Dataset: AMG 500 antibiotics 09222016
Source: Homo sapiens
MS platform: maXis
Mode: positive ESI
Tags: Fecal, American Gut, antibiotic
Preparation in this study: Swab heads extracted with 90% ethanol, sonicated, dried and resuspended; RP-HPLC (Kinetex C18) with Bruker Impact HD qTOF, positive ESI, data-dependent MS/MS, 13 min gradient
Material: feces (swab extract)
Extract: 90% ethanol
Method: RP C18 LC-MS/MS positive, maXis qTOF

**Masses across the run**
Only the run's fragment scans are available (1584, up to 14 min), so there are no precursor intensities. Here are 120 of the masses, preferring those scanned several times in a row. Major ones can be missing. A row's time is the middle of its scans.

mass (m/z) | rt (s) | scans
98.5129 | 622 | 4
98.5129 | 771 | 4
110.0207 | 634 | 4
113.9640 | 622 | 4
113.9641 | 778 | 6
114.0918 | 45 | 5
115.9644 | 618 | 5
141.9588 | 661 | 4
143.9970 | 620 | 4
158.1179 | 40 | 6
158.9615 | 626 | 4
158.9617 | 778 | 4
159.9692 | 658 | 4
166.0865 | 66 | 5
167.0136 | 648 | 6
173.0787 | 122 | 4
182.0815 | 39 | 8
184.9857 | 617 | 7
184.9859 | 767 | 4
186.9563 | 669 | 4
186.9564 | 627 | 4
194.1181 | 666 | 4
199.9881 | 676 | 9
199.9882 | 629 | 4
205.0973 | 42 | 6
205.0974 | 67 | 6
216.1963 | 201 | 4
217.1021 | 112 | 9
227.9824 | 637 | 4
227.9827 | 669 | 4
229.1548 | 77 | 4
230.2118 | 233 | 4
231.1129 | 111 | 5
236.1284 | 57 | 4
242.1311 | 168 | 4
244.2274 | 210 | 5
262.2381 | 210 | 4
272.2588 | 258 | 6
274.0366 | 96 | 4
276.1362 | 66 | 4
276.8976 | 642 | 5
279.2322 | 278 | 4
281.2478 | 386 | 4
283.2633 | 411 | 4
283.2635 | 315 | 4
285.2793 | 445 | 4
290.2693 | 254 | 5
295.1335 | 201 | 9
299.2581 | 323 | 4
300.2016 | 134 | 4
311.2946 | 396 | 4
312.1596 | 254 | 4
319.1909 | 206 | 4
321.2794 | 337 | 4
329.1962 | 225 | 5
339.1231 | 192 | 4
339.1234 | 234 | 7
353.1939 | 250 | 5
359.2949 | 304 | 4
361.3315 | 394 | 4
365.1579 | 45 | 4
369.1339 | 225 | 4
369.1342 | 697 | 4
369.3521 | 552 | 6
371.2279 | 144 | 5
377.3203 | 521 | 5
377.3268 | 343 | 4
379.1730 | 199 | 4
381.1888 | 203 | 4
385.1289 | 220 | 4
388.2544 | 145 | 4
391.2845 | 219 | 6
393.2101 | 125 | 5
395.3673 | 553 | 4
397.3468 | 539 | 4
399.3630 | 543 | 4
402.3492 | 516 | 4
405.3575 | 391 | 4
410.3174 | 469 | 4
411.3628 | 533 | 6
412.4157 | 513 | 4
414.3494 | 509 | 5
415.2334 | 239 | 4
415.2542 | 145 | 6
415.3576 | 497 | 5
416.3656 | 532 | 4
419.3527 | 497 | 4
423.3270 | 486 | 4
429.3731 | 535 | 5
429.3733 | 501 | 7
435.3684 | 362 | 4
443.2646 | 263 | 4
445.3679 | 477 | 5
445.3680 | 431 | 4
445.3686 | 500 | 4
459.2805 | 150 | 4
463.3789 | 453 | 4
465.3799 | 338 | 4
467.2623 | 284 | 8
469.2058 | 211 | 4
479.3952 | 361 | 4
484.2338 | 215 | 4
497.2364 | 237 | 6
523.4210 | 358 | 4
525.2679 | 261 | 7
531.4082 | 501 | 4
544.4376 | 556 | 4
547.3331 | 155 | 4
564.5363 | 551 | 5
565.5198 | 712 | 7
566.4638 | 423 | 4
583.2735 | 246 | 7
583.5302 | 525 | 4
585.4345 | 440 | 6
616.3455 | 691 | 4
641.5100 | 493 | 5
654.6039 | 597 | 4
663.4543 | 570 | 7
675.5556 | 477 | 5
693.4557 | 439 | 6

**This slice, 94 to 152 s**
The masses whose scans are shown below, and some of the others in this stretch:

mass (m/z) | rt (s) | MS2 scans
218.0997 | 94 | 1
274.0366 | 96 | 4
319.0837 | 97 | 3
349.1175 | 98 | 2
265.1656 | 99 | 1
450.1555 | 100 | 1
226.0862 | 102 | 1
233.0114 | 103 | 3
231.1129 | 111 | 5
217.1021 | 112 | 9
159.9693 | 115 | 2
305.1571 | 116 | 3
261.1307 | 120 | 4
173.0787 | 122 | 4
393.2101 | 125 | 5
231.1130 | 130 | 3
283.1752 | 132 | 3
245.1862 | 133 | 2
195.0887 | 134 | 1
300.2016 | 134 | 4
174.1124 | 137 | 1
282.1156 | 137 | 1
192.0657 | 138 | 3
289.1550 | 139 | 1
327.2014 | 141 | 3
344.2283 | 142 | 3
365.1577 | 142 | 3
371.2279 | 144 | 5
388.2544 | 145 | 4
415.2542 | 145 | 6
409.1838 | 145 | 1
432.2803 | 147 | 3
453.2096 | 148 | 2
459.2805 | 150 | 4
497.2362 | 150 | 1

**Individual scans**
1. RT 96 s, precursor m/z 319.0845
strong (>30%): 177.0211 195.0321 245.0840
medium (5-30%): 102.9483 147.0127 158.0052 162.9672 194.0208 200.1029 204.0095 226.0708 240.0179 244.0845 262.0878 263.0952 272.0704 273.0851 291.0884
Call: Losses from the precursor: C2H2O3 to 245.0840. Ranked ion formulas (unconfirmed): C15H16N2O4P+, score 0.30.

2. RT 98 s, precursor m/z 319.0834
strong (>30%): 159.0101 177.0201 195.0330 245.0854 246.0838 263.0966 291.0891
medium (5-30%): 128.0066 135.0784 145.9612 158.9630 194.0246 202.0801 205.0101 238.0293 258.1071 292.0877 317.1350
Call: Losses from the precursor: CO to 291.0891.

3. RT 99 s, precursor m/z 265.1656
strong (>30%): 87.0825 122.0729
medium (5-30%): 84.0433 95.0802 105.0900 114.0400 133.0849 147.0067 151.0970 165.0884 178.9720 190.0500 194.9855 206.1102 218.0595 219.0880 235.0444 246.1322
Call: Low-mass fragments fit 151.0970 C6H15O4+.

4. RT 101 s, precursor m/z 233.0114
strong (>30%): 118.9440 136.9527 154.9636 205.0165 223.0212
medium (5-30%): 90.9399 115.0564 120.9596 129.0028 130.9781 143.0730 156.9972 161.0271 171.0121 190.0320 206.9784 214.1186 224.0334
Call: Losses from the precursor: CO to 205.0165, C6H6 to 154.9636.

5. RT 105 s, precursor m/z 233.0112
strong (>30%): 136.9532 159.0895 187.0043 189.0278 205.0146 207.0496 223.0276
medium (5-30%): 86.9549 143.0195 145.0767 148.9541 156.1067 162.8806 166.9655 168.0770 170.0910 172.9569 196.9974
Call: Unknown.

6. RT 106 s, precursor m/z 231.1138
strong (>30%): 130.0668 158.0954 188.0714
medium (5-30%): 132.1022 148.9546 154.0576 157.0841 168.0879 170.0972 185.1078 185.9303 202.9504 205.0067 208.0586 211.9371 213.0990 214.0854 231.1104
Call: Composition C13H15N2O2+; not identified further. A better scan would help confirm this.

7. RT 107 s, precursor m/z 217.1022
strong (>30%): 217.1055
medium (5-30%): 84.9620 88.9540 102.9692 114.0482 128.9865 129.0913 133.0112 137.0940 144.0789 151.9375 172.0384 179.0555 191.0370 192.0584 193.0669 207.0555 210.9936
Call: Low-mass fragments fit 129.0913 C7H13O2+.

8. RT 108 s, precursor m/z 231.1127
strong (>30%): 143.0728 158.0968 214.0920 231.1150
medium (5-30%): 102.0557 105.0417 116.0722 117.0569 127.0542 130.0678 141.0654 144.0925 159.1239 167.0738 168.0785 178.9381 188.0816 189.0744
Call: C13H15N2O2+; most likely C13H14N2O2 as [M+H]+. No structure assigned.
Annotated peaks: 102.0557 = C4H8NO2+ (loss of C9H7N) | 117.0569 = C8H7N+• | 127.0542 = C10H7+ (loss of C3H8N2O2) | 141.0654 = C6H9N2O2+ (loss of C7H6) | 143.0728 = C10H9N+• | 158.0968 = C11H12N+ (loss of C2H3NO2) | 167.0738 = C12H9N+• | 231.1150 = C13H15N2O2+ precursor
Candidates for C13H14N2O2 [M+H]+, with the chance of each: N-[2-(2-methyl-1H-indol-3-yl)ethyl]-2-oxoacetamide, Cc1[nH]c2ccccc2c1CCNC(=O)C=O: 0.13 | Tetrahydroharman-3-carboxylic acid, CC1NC(C(=O)O)Cc2c1[nH]c1ccccc21: 0.11 | other: 0.76

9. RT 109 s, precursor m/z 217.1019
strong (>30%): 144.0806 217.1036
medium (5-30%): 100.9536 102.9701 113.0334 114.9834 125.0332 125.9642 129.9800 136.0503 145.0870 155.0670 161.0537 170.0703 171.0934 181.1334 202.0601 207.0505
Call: Unknown.

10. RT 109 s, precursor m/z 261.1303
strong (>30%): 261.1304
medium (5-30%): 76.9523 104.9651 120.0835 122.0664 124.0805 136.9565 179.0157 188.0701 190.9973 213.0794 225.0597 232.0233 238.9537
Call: Best ion formula, uncertain: C10H22NaO6+. This ion alone may not settle the call.

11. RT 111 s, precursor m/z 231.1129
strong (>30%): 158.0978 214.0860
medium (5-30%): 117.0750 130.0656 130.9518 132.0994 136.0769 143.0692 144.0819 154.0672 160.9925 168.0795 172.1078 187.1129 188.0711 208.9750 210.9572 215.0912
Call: Composition C13H15N2O2+; not identified further.

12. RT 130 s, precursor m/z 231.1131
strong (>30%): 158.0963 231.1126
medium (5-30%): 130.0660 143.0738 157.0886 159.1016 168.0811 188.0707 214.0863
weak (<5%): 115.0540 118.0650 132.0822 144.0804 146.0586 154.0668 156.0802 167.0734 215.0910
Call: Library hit: Tetrahydroharman-3-carboxylic acid; C13H14N2O2; [M+H]+; CC1NC(C(=O)O)Cc2c1[nH]c1ccccc21. Class: Harmala alkaloids.
Annotated peaks: 115.0540 = C9H7+ (loss of C4H8N2O2) | 118.0650 = C8H8N+ (loss of C5H7NO2) | 130.0660 = C9H8N+ indolylmethyl (quinolinium) | 143.0738 = C10H9N+• | 144.0804 = C10H10N+ (loss of C3H5NO2) | 156.0802 = C11H10N+ (loss of C2H5NO2) | 158.0963 = C11H12N+ (loss of C2H3NO2) | 168.0811 = C12H10N+ (loss of CH5NO2) | 188.0707 = C11H10NO2+ (loss of C2H5N) | 214.0863 = C13H12NO2+ (loss of NH3) | 231.1126 = C13H15N2O2+ precursor

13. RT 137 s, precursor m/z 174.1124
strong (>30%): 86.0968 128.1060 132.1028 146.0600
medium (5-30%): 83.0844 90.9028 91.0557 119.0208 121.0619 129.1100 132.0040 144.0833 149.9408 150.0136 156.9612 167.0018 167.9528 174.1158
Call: Best ion formula, uncertain: C8H16NO3+. This spectrum alone may not be enough to confirm it.
Annotated peaks: 86.0968 = C5H12N+ (loss of C3H4O3) | 132.1028 = C6H14NO2+ (loss of C2H2O)
Candidates for C8H15NO3 [M+H]+, with the chance of each: N-acetyl-l-leucine, CC(=O)NC(CC(C)C)C(=O)O: 0.42 | other: 0.58

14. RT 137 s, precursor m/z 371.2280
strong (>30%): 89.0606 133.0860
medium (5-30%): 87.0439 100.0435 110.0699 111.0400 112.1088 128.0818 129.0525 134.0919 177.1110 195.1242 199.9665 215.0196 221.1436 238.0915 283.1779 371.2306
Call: Composition C16H35O9+; not identified further.
Annotated peaks: 87.0439 = C4H7O2+ | 89.0606 = C4H9O2+ | 133.0860 = C6H13O3+ | 371.2306 = C16H35O9+ precursor

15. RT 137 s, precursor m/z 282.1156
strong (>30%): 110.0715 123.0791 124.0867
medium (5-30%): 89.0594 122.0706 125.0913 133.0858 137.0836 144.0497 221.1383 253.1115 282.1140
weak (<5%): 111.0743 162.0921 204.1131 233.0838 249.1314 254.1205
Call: Low-mass fragments fit 124.0867 C6H10N3+, 110.0715 C5H8N3+, 89.0594 C4H9O2+.

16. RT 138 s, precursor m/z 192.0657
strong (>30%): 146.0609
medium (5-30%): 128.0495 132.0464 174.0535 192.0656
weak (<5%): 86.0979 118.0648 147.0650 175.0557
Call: Best ion formula, uncertain: C10H10NO3+. This spectrum alone may not be enough to confirm it.
Annotated peaks: 128.0495 = C9H6N+ (loss of CH2O2 + H2O) | 146.0609 = C9H8NO+ (loss of CH2O2) | 192.0656 = C10H10NO3+ precursor
Candidates for C10H9NO3 [M+H]+, with the chance of each: (2-oxo-2,3-dihydro-1H-indol-3-yl)acetic acid, O=C(O)CC1C(O)=Nc2ccccc21: 0.49 | other: 0.51

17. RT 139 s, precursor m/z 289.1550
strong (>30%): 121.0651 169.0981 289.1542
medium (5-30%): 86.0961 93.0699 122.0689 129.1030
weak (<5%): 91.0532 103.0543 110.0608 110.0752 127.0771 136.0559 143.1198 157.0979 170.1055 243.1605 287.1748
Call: C16H21N2O3+; most likely C16H20N2O3 as [M+H]+. No structure assigned.
Annotated peaks: 86.0961 = C5H12N+ | 93.0699 = C7H9+ (loss of C9H12N2O3) | 103.0543 = C8H7+ (loss of C8H14N2O3) | 110.0608 = C6H8NO+ (loss of C10H13NO2) | 121.0651 = C8H9O+ (loss of C8H12N2O2) | 129.1030 = C6H13N2O+ (loss of C10H8O2) | 157.0979 = C7H13N2O2+ (loss of C9H8O) | 169.0981 = C8H13N2O2+ (loss of C8H8O) | 289.1542 = C16H21N2O3+ precursor

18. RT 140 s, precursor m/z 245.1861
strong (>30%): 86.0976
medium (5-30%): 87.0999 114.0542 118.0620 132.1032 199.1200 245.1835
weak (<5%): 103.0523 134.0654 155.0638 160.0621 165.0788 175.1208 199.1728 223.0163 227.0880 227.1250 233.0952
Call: C12H25N2O3+; most likely C12H24N2O3 as [M+H]+. No structure assigned.

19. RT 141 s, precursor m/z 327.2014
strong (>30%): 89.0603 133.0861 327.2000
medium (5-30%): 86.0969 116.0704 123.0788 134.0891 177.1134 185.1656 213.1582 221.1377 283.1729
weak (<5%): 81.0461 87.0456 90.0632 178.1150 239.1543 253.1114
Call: C14H30O8, seen as [M+H]+; assigned to heptaethylene glycol, OCCOCCOCCOCCOCCOCCOCCO. Class: Organooxygen compounds. A better scan would help confirm this.
Annotated peaks: 89.0603 = C4H9O2+ from *CCOCCO | 133.0861 = C6H13O3+ from *CCOCCOCCO | 177.1134 = C8H17O4+ from *CCOCCOCCOCCO | 327.2000 = C14H31O8+ precursor
Candidates for C14H30O8 [M+H]+, with the chance of each: heptaethylene glycol, OCCOCCOCCOCCOCCOCCOCCO: 0.92 | other: 0.08

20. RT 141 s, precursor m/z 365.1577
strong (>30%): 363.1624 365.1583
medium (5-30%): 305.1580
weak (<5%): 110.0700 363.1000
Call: Appears at about the same time as scan 19, and the two masses fit one molecule, C14H30O8, as [M+H]+ there and [M+K]+ here. The ion is then C14H30KO8+.

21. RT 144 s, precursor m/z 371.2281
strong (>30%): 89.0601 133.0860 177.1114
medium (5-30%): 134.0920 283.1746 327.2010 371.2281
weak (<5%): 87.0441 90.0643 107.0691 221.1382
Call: C16H34O9, seen as [M+H]+; assigned to Octaethylene glycol, OCCOCCOCCOCCOCCOCCOCCOCCO. Class: Organooxygen compounds.
Annotated peaks: 89.0601 = C4H9O2+ from *CCOCCO | 133.0860 = C6H13O3+ from *CCOCCOCCO | 221.1382 = C10H21O5+ from *CCOCCOCCOCCOCCO | 327.2010 = C14H31O8+ (loss of C2H4O) | 371.2281 = C16H35O9+ precursor
Candidates for C16H34O9 [M+H]+, with the chance of each: Octaethylene glycol, OCCOCCOCCOCCOCCOCCOCCOCCO: 0.92 | other: 0.08

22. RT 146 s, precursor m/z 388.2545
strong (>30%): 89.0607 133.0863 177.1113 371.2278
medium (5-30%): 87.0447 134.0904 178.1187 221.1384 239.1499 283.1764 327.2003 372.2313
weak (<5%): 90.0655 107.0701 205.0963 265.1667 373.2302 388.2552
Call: Comes out with scan 21, and together they fit one molecule, C16H34O9, as [M+H]+ there and [M+NH4]+ here. [M+NH4]+ of C16H34O9, probably Octaethylene glycol, OCCOCCOCCOCCOCCOCCOCCOCCO. A better scan would help confirm this.
Annotated peaks: 87.0447 = C4H7O2+ | 89.0607 = C4H9O2+ from *CCOCCO | 133.0863 = C6H13O3+ from *CCOCCOCCO | 239.1499 = C10H23O6+ from *OCCOCCOCCOCCOCCO | 283.1764 = C12H27O7+ from *OCCOCCOCCOCCOCCOCCO | 371.2278 = C16H35O9+ (loss of NH3) | 388.2552 = C16H38NO9+ precursor
Candidates for C16H34O9 [M+NH4]+, with the chance of each: Octaethylene glycol, OCCOCCOCCOCCOCCOCCOCCOCCO: 0.78 | other: 0.22

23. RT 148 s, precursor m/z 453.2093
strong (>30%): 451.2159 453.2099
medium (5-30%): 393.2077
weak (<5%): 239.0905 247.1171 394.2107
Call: Best ion formula, uncertain: C18H38KO10+. This ion alone may not settle the call.

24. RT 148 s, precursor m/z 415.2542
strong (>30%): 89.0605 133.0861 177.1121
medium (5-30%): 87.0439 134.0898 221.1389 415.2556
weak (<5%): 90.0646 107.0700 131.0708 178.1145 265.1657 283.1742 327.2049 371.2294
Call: [M+H]+ of Nonaethylene glycol (C18H38O10); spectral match. C(CO)OCCOCCOCCOCCOCCOCCOCCOCCO. Compound class: Organooxygen compounds.
Annotated peaks: 87.0439 = C4H7O2+ | 89.0605 = C4H9O2+ from *CCOCCO | 107.0700 = C4H11O3+ from *OCCOCCO | 131.0708 = C6H11O3+ | 133.0861 = C6H13O3+ from *CCOCCOCCO | 177.1121 = C8H17O4+ from *CCOCCOCCOCCO | 221.1389 = C10H21O5+ from *CCOCCOCCOCCOCCO | 265.1657 = C12H25O6+ from *CCOCCOCCOCCOCCOCCO | 371.2294 = C16H35O9+ (loss of C2H4O) | 415.2556 = C18H39O10+ precursor

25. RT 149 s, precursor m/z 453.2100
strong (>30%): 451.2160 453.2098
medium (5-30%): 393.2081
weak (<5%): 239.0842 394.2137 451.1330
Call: Elutes with scan 24, and together they fit one molecule, C18H38O10, as [M+H]+ there and [M+K]+ here. The ion is then C18H38KO10+.

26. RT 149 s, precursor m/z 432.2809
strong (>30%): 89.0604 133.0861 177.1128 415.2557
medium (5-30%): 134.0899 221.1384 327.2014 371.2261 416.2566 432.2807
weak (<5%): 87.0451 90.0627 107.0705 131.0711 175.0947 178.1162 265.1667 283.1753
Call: Appears at about the same time as scan 24, and together they fit one molecule, C18H38O10, as [M+H]+ there and [M+NH4]+ here. [M+NH4]+ of C18H38O10, probably Nonaethylene glycol, OCCOCCOCCOCCOCCOCCOCCOCCOCCO. Class: Organooxygen compounds.
Annotated peaks: 89.0604 = C4H9O2+ from *CCOCCO | 131.0711 = C6H11O3+ | 133.0861 = C6H13O3+ from *CCOCCOCCO | 177.1128 = C8H17O4+ from *CCOCCOCCOCCO | 221.1384 = C10H21O5+ from *CCOCCOCCOCCOCCO | 283.1753 = C12H27O7+ from *OCCOCCOCCOCCOCCOCCO | 327.2014 = C14H31O8+ from *OCCOCCOCCOCCOCCOCCOCCO | 415.2557 = C18H39O10+ (loss of NH3) | 432.2807 = C18H42NO10+ precursor
Candidates for C18H38O10 [M+NH4]+, with the chance of each: Nonaethylene glycol, OCCOCCOCCOCCOCCOCCOCCOCCOCCO: 0.86 | other: 0.14

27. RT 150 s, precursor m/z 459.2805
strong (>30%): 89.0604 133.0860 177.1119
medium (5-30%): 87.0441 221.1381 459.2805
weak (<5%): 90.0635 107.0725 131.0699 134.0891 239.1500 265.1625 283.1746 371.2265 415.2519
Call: [M+H]+, C20H42O11, C(CO)OCCOCCOCCOCCOCCOCCOCCOCCOCCO, decaethylene glycol [level 2]. (Organic oxygen compounds > Organooxygen compounds).
Annotated peaks: 87.0441 = C4H7O2+ | 89.0604 = C4H9O2+ from *CCOCCO | 131.0699 = C6H11O3+ | 133.0860 = C6H13O3+ from *CCOCCOCCO | 177.1119 = C8H17O4+ from *CCOCCOCCOCCO | 221.1381 = C10H21O5+ from *CCOCCOCCOCCOCCO | 239.1500 = C10H23O6+ from *OCCOCCOCCOCCOCCO | 459.2805 = C20H43O11+ precursor

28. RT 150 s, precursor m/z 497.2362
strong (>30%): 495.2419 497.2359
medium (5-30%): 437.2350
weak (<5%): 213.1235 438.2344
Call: Appears at about the same time as scan 27, and together they fit one molecule, C20H42O11, as [M+H]+ there and [M+K]+ here. The ion is then C20H42KO11+.

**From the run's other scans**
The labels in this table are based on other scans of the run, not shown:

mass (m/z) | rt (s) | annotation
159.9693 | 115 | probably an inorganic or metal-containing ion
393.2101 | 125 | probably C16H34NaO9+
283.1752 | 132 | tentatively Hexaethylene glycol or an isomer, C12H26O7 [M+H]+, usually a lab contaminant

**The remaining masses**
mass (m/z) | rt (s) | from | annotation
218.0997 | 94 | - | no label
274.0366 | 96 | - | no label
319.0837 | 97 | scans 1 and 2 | no label
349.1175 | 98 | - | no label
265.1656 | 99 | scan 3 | no label
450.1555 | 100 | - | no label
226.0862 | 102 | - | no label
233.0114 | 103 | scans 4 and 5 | no label
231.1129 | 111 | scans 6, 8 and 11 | probably C13H14N2O2 [M+H]+
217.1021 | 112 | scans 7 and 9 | no label
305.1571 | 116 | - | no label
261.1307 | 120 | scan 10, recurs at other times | tentatively C10H22NaO6+ (perhaps background, or a peak's tail)
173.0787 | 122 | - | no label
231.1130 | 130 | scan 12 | putatively Tetrahydroharman-3-carboxylic acid, C13H14N2O2 [M+H]+
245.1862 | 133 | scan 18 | probably C12H24N2O3 [M+H]+
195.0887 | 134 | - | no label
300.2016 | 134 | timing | probably [M+NH4]+ of the molecule that gives 283.1752 (tentatively Hexaethylene glycol or an isomer), usually a lab contaminant
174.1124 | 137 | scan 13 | tentatively C8H16NO3+
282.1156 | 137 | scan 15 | no label
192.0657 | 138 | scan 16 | tentatively C10H10NO3+
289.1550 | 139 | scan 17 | probably C16H20N2O3 [M+H]+
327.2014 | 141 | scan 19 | likely heptaethylene glycol, C14H30O8 [M+H]+, usually a lab contaminant
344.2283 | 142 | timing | probably [M+NH4]+ of the molecule that gives 327.2014 (likely heptaethylene glycol), usually a lab contaminant
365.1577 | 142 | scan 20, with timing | probably [M+K]+ of the molecule that gives 327.2014 (likely heptaethylene glycol), usually a lab contaminant
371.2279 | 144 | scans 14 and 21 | Octaethylene glycol, C16H34O9 [M+H]+, usually a lab contaminant
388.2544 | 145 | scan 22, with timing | probably [M+NH4]+ of the molecule that gives 371.2279 (Octaethylene glycol), usually a lab contaminant
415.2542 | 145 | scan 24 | putatively Nonaethylene glycol, C18H38O10 [M+H]+, usually a lab contaminant
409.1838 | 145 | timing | probably [M+K]+ of the molecule that gives 371.2279 (Octaethylene glycol), usually a lab contaminant
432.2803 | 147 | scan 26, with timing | probably [M+NH4]+ of the molecule that gives 415.2542 (putatively Nonaethylene glycol), usually a lab contaminant
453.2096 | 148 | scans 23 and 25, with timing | probably [M+K]+ of the molecule that gives 415.2542 (putatively Nonaethylene glycol), usually a lab contaminant
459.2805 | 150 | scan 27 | putatively decaethylene glycol, C20H42O11 [M+H]+, usually a lab contaminant
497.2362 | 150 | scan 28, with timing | probably [M+K]+ of the molecule that gives 459.2805 (putatively decaethylene glycol), usually a lab contaminant

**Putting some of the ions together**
- At 132 s, 2 masses probably come from one molecule, tentatively Hexaethylene glycol or an isomer (C12H26O7), usually a lab contaminant: 283.1752 [M+H]+ and 300.2016 [M+NH4]+.
- At 141 s, 3 masses probably come from one molecule, likely heptaethylene glycol (C14H30O8), usually a lab contaminant: 327.2014 [M+H]+, 344.2283 [M+NH4]+ and 365.1577 [M+K]+.
- At 144 s, 3 masses probably come from one molecule, Octaethylene glycol (C16H34O9), usually a lab contaminant: 371.2279 [M+H]+, 388.2544 [M+NH4]+ and 409.1838 [M+K]+.
- At 145 s, 3 masses probably come from one molecule, putatively Nonaethylene glycol (C18H38O10), usually a lab contaminant: 415.2542 [M+H]+, 432.2803 [M+NH4]+ and 453.2096 [M+K]+.
- At 150 s, 2 masses probably come from one molecule, putatively decaethylene glycol (C20H42O11), usually a lab contaminant: 459.2805 [M+H]+ and 497.2362 [M+K]+.